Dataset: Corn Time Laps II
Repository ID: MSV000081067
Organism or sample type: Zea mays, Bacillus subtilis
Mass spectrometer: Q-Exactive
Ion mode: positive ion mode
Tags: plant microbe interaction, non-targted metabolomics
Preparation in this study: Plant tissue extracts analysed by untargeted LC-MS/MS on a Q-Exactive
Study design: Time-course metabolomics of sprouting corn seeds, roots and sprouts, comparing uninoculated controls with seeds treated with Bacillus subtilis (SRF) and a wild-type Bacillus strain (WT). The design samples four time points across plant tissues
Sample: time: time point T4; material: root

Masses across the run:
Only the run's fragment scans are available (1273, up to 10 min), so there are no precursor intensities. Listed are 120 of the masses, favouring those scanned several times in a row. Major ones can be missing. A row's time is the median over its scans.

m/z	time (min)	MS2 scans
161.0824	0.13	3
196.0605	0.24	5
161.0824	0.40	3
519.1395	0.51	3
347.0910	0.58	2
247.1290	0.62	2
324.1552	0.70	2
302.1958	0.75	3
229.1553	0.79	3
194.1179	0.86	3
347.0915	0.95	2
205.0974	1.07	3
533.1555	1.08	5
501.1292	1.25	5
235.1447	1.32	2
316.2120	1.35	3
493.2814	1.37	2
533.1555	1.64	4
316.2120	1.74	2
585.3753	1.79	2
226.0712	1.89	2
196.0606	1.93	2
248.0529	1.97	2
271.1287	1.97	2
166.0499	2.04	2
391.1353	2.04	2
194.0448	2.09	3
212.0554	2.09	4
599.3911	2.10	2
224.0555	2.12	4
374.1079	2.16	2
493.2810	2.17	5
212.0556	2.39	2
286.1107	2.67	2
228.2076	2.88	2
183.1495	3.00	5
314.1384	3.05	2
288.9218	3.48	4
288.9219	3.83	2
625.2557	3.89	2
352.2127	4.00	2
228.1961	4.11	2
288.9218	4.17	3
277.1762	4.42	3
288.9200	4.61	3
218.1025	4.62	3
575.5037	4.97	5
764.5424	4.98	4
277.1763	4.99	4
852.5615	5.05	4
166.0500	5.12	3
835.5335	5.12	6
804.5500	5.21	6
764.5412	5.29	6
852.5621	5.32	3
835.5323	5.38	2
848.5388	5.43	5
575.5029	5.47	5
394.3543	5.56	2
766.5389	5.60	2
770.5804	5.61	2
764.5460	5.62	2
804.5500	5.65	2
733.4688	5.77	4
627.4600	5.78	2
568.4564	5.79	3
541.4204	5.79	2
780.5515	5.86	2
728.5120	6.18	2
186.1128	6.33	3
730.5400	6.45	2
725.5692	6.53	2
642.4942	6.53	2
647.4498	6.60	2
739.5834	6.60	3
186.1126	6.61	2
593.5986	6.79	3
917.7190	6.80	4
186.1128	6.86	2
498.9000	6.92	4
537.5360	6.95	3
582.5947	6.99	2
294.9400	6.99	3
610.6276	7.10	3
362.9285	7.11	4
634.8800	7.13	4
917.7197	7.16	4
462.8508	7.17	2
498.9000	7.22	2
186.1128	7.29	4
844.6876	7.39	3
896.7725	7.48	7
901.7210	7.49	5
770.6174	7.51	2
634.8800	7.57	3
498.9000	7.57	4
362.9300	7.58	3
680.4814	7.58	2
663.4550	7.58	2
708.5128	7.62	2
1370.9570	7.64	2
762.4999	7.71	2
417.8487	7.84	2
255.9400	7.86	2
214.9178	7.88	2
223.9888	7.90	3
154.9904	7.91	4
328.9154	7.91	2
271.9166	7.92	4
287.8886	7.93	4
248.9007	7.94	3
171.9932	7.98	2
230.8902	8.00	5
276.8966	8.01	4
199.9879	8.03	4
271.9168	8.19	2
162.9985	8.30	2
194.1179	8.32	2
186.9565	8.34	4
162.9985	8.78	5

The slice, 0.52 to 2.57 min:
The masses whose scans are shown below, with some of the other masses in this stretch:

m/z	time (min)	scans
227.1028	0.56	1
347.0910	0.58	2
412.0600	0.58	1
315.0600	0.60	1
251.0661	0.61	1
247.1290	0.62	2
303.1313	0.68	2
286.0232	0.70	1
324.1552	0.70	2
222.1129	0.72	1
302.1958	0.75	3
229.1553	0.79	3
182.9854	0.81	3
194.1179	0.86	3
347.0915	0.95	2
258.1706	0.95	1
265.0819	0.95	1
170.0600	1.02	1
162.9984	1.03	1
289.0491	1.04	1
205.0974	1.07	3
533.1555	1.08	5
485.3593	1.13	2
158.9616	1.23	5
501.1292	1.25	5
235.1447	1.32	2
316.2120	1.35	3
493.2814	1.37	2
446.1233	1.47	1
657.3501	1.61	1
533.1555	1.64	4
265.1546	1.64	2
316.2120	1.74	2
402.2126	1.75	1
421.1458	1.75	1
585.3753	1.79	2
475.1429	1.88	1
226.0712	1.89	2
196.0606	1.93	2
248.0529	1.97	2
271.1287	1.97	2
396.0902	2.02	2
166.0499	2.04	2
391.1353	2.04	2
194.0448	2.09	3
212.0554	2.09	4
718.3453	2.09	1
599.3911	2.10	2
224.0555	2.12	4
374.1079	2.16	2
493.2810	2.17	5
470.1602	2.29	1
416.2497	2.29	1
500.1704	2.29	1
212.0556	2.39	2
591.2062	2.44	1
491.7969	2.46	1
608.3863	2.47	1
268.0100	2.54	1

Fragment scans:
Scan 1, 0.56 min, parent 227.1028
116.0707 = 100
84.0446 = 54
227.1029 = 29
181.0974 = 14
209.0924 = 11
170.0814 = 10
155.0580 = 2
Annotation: The ion is C10H15N2O4+. Possibly formed in the source. Estimated probability 1.00.
Peak formulas, by exact mass: 84.0446 C4H6NO+ (C6H9NO3 lost); 116.0707 C5H10NO2+ (C5H5NO2 lost); 170.0814 C8H12NO3+ (C2H3NO lost); 181.0974 C9H13N2O2+ (CH2O2 lost); 209.0924 C10H13N2O3+ (H2O lost); 227.1029 C10H15N2O4+ (precursor)

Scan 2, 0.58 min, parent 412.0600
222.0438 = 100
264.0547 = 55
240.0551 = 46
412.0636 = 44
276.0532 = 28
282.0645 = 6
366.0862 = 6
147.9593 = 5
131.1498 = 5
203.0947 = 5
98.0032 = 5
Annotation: Ranked ion formulas (unconfirmed): C19H14N3O6S+ 0.62. If right, neutral C19H13N3O6S, [M+H]+. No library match.

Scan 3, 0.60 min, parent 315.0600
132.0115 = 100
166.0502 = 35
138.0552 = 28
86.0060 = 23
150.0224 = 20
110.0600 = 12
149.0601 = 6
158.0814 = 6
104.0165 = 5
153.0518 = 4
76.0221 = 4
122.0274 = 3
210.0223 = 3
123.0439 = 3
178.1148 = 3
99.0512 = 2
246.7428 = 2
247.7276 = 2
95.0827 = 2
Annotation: Low-mass fragments fit 158.0814 C7H12NO3+, 138.0552 C7H8NO2+, 110.0600 C6H8NO+. Formula: undetermined. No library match.

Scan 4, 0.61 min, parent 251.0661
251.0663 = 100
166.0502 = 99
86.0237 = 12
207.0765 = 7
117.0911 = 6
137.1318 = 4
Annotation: Tentative composition C11H11N2O5+. Possibly formed in the source. Estimated probability 0.53.
Peak formulas, by exact mass: 86.0237 C3H4NO2+ (C8H7NO3 lost); 166.0502 C8H8NO3+ (C3H3NO2 lost); 207.0765 C10H11N2O3+ (CO2 lost); 251.0663 C11H11N2O5+ (precursor)

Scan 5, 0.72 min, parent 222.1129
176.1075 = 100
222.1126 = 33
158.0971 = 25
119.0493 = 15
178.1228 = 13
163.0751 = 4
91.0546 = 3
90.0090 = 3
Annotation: Ion C12H16NO3+, likely [M+H]+ of C12H15NO3; structure open. Estimated probability 0.97.
Peak formulas, by exact mass: 119.0493 C8H7O+ (C4H9NO2 lost); 158.0971 C11H12N+ (CH2O2 + H2O lost); 163.0751 C10H11O2+ (C2H5NO lost); 176.1075 C11H14NO+ (CH2O2 lost); 178.1228 C11H16NO+ (CO2 lost); 222.1126 C12H16NO3+ (precursor)

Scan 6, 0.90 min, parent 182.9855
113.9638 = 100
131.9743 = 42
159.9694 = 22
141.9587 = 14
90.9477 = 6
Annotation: Reads as inorganic or metal-containing ion. Estimated probability 0.80.

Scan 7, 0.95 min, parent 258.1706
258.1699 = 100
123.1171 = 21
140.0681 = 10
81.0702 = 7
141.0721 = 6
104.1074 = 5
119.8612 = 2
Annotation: Low-mass fragments fit 123.1171 C9H15+, 104.1074 C5H14NO+, 81.0702 C6H9+. Possible markers: 104.1074 (choline). Formula: undetermined. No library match.

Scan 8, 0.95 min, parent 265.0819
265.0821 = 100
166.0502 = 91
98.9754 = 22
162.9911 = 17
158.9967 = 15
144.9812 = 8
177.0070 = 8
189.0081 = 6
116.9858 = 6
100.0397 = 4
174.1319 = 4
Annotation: Reads as calcium adduct ion (CaC6H17N4O5+). Estimated probability 0.54.

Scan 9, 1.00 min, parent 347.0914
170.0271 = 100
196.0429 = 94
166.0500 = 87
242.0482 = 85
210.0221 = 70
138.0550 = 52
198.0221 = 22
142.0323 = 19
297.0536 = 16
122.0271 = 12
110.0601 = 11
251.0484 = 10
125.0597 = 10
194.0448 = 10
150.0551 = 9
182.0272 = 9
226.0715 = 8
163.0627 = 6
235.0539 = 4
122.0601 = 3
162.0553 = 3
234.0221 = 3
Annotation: Ion C13H19N2O7S+, likely [M+H]+ of C13H18N2O7S; structure open. Estimated probability 0.86.
Peak formulas, by exact mass: 110.0601 C6H8NO+; 122.0271 C3H8NO2S+; 125.0597 C7H9O2+; 138.0550 C7H8NO2+; 142.0323 C6H8NOS+; 150.0551 C8H8NO2+ (C5H11NO5S lost); 166.0500 C8H8NO3+ (C5H11NO4S lost); 170.0271 C7H8NO2S+ (C6H11NO5 lost); 182.0272 C8H8NO2S+ (C5H11NO5 lost); 194.0448 C9H8NO4+ (C4H11NO3S lost); 196.0429 C9H10NO2S+ (C4H9NO5 lost); 198.0221 C8H8NO3S+ (C5H11NO4 lost); 210.0221 C9H8NO3S+ (C4H11NO4 lost); 226.0715 C10H12NO5+ (C3H7NO2S lost); 235.0539 C11H11N2O2S+; 242.0482 C10H12NO4S+ (C3H7NO3 lost); 251.0484 C11H11N2O3S+; 297.0536 C12H13N2O5S+

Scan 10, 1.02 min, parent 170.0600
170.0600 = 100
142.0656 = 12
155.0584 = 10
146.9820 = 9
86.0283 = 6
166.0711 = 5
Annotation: Ion C11H8NO+, likely [M+H]+ of C11H7NO; structure open.

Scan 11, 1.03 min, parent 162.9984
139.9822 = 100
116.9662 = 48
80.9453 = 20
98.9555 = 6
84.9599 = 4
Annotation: Reads as inorganic or metal-containing ion. Estimated probability 0.80.

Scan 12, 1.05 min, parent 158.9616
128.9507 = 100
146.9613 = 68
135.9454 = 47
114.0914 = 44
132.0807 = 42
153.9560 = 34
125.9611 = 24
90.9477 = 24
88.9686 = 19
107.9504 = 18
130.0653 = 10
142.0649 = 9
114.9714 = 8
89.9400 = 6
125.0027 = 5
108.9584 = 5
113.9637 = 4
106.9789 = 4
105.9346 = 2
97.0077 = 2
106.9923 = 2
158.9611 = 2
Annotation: Reads as salt cluster ion. Estimated probability 0.80.

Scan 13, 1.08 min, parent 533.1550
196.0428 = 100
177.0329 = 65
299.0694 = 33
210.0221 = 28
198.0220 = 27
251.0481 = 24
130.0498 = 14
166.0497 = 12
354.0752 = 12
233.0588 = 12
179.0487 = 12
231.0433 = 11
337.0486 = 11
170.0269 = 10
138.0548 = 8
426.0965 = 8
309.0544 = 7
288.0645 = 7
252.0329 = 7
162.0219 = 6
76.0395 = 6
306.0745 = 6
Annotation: Ion C20H29N4O11S+, likely [M+H]+ of C20H28N4O11S; structure open. Estimated probability 0.81.
Peak formulas, by exact mass: 76.0395 C2H6NO2+; 130.0498 C5H8NO3+; 138.0548 C7H8NO2+; 162.0219 C5H8NO3S+; 166.0497 C8H8NO3+; 170.0269 C7H8NO2S+; 196.0428 C9H10NO2S+; 198.0220 C8H8NO3S+; 210.0221 C9H8NO3S+; 252.0329 C11H10NO4S+; 299.0694 C12H15N2O5S+; 306.0745 C10H16N3O6S+; 309.0544 C13H13N2O5S+; 337.0486 C14H13N2O6S+ (C6H16N2O5 lost); 354.0752 C14H16N3O6S+ (C6H13NO5 lost); 426.0965 C17H20N3O8S+ (C3H9NO3 lost)

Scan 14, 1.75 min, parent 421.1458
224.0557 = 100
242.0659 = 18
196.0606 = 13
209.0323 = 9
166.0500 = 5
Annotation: Ion C16H25N2O11+, likely [M+NH4]+ of C16H21NO11; structure open. Estimated probability 0.99.
Peak formulas, by exact mass: 166.0500 C8H8NO3+; 196.0606 C9H10NO4+; 224.0557 C10H10NO5+ (C6H15NO6 lost); 242.0659 C10H12NO6+ (C6H13NO5 lost)

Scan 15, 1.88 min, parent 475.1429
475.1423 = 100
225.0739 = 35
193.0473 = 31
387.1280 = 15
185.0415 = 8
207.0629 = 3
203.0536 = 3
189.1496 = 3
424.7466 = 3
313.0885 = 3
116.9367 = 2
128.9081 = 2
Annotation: Ion C18H28NaO13+, likely [M+Na]+ of C18H28O13; structure open. Estimated probability 0.95.
Peak formulas, by exact mass: 185.0415 C6H10NaO5+; 189.1496 C10H21O3+; 193.0473 C8H10NaO4+; 203.0536 C6H12NaO6+; 207.0629 C9H12NaO4+; 225.0739 C9H14NaO5+; 313.0885 C12H18NaO8+ (C6H10O5 lost); 475.1423 C18H28NaO13+ (precursor)

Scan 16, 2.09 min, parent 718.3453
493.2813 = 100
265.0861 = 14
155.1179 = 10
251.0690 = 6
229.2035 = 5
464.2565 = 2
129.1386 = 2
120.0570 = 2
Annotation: Low-mass fragments fit 155.1179 C8H15N2O+. Ranked ion formulas (unconfirmed): C39H52N5O4S2+ 0.16. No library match.

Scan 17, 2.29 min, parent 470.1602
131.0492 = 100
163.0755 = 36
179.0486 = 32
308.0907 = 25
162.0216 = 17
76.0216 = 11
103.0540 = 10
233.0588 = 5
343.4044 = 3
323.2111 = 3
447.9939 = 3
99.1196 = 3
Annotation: Ion C20H28N3O8S+, likely [M+H]+ of C20H27N3O8S; structure open. Estimated probability 0.99. Likely class: Carboxylic acids and derivatives.
Peak formulas, by exact mass: 76.0216 C2H6NS+; 103.0540 C8H7+; 131.0492 C9H7O+; 162.0216 C5H8NO3S+; 163.0755 C10H11O2+
Structure candidates for C20H27N3O8S [M+H]+, most likely first: 23% COc1cc(C=CCSCC(NC(=O)CCC(N)C(=O)O)C(=O)NCC(=O)O)ccc1O; 5% COc1cc(C=CCNC(CCC(=O)NC(CS)C(=O)NCC(=O)O)C(=O)O)ccc1O (in silico); 72% something else

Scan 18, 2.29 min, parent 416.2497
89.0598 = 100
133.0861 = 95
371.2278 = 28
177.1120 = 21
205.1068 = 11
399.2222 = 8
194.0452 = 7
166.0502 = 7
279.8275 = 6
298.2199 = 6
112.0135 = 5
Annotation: Ion C17H38NO10+, likely [M+NH4]+ of C17H34O10; structure open. Estimated probability 0.92.
Peak formulas, by exact mass: 89.0598 C4H9O2+; 133.0861 C6H13O3+; 166.0502 C8H8NO3+; 177.1120 C8H17O4+; 194.0452 C9H8NO4+; 205.1068 C9H17O5+; 371.2278 C16H35O9+ (CH3NO lost); 399.2222 C17H35O10+ (NH3 lost)
Structure candidates for C17H34O10 [M+NH4]+, most likely first: 20% O=COCCOCCOCCOCCOCCOCCOCCOCCO (in silico); 80% something else

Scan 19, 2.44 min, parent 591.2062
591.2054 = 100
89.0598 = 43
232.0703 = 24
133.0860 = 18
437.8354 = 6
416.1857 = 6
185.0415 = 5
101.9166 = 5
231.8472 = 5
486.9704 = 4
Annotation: Ion C27H36NaO13+, likely [M+Na]+ of C27H36O13; structure open. Estimated probability 0.95.
Peak formulas, by exact mass: 89.0598 C4H9O2+; 133.0860 C6H13O3+; 185.0415 C6H10NaO5+; 232.0703 C11H13NaO4+•; 591.2054 C27H36NaO13+ (precursor)
Structure candidates for C27H36O13 [M+Na]+, most likely first: 17% Citrusin B, COc1cc(C(O)C(CO)Oc2c(OC)cc(C=CCO)cc2OC)ccc1OC1OC(CO)C(O)C(O)C1O; 14% COc1cc(C(O)C(COC2OC(CO)C(O)C(O)C2O)Oc2c(OC)cc(CC=CO)cc2OC)ccc1O; 12% Guaiacylglycerol beta-sinapyl ether 7-O-glucoside, COc1cc(C(OC2OC(CO)C(O)C(O)C2O)C(CO)Oc2c(OC)cc(C=CCO)cc2OC)ccc1O; 57% something else

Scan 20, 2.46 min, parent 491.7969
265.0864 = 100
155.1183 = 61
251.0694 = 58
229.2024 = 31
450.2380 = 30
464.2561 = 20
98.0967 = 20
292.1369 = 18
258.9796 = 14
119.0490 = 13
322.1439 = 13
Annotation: Low-mass fragments fit 155.1183 C8H15N2O+, 98.0967 C6H12N+. Formula: undetermined. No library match.

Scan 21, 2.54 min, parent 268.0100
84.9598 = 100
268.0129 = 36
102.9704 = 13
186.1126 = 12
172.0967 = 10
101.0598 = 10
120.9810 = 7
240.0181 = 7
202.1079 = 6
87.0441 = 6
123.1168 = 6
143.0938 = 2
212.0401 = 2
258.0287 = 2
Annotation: Formula: undetermined. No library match.

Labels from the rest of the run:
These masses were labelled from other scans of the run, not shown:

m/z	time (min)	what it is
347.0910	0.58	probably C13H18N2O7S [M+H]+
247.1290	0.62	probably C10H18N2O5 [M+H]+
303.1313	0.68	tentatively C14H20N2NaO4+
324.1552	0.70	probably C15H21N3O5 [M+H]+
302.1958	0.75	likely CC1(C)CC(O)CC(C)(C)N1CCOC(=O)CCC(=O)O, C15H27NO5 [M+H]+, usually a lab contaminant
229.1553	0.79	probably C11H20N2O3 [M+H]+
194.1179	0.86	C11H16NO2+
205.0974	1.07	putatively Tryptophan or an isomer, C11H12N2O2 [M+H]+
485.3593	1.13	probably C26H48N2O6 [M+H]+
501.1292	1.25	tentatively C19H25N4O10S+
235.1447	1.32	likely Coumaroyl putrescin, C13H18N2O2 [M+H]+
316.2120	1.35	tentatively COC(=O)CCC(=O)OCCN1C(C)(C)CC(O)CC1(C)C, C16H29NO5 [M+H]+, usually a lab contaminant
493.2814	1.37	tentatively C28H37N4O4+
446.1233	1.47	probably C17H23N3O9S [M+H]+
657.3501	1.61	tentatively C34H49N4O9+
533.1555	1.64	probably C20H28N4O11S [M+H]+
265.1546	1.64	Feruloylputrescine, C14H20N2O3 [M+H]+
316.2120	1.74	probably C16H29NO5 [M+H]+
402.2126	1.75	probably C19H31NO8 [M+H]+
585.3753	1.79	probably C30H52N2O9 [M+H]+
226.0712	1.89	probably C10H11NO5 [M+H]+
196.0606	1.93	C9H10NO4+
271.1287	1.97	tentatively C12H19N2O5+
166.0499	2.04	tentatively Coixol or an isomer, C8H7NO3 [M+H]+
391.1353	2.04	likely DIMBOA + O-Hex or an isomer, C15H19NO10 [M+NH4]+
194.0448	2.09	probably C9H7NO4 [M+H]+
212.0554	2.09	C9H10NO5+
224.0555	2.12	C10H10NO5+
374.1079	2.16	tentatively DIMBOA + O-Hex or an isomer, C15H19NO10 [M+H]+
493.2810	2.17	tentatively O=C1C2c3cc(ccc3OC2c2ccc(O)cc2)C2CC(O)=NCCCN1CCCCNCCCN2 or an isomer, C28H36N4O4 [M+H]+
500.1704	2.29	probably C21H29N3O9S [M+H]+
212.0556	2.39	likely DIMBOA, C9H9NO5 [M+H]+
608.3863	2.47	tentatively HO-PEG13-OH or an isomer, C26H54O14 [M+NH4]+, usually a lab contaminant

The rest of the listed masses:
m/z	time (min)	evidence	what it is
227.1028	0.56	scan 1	C10H15N2O4+
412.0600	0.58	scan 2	unassigned
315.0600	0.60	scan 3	unassigned
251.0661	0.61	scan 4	tentatively C11H11N2O5+
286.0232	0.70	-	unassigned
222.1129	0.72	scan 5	probably C12H15NO3 [M+H]+
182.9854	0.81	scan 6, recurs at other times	probably an inorganic or metal-containing ion (perhaps background, or a peak's tail)
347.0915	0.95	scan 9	probably C13H18N2O7S [M+H]+
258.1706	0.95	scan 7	unassigned
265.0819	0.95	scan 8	probably a calcium adduct ion
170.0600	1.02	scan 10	probably C11H7NO [M+H]+
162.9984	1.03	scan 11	probably an inorganic or metal-containing ion
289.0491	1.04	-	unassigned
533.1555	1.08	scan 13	probably C20H28N4O11S [M+H]+
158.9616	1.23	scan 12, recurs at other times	probably a salt cluster ion (perhaps background, or a peak's tail)
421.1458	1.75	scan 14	probably C16H21NO11 [M+NH4]+
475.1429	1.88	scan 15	probably C18H28O13 [M+Na]+
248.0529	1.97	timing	probably [M+Na]+ of the molecule that gives 226.0712 (C10H11NO5)
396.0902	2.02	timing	probably [M+Na]+ of the molecule that gives 391.1353 (likely DIMBOA + O-Hex or an isomer)
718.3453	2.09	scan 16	unassigned
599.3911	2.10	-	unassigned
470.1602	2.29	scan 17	probably C20H27N3O8S [M+H]+
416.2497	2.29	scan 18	probably C17H34O10 [M+NH4]+
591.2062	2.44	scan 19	probably C27H36O13 [M+Na]+
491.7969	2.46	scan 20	unassigned
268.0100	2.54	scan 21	unassigned

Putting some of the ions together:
- At 1.89 min, 2 masses probably come from one molecule, C10H11NO5: 226.0712 [M+H]+ and 248.0529 [M+Na]+.
- At 2.04 min, 2 masses probably come from one molecule, likely DIMBOA + O-Hex or an isomer (C15H19NO10): 391.1353 [M+NH4]+ and 396.0902 [M+Na]+.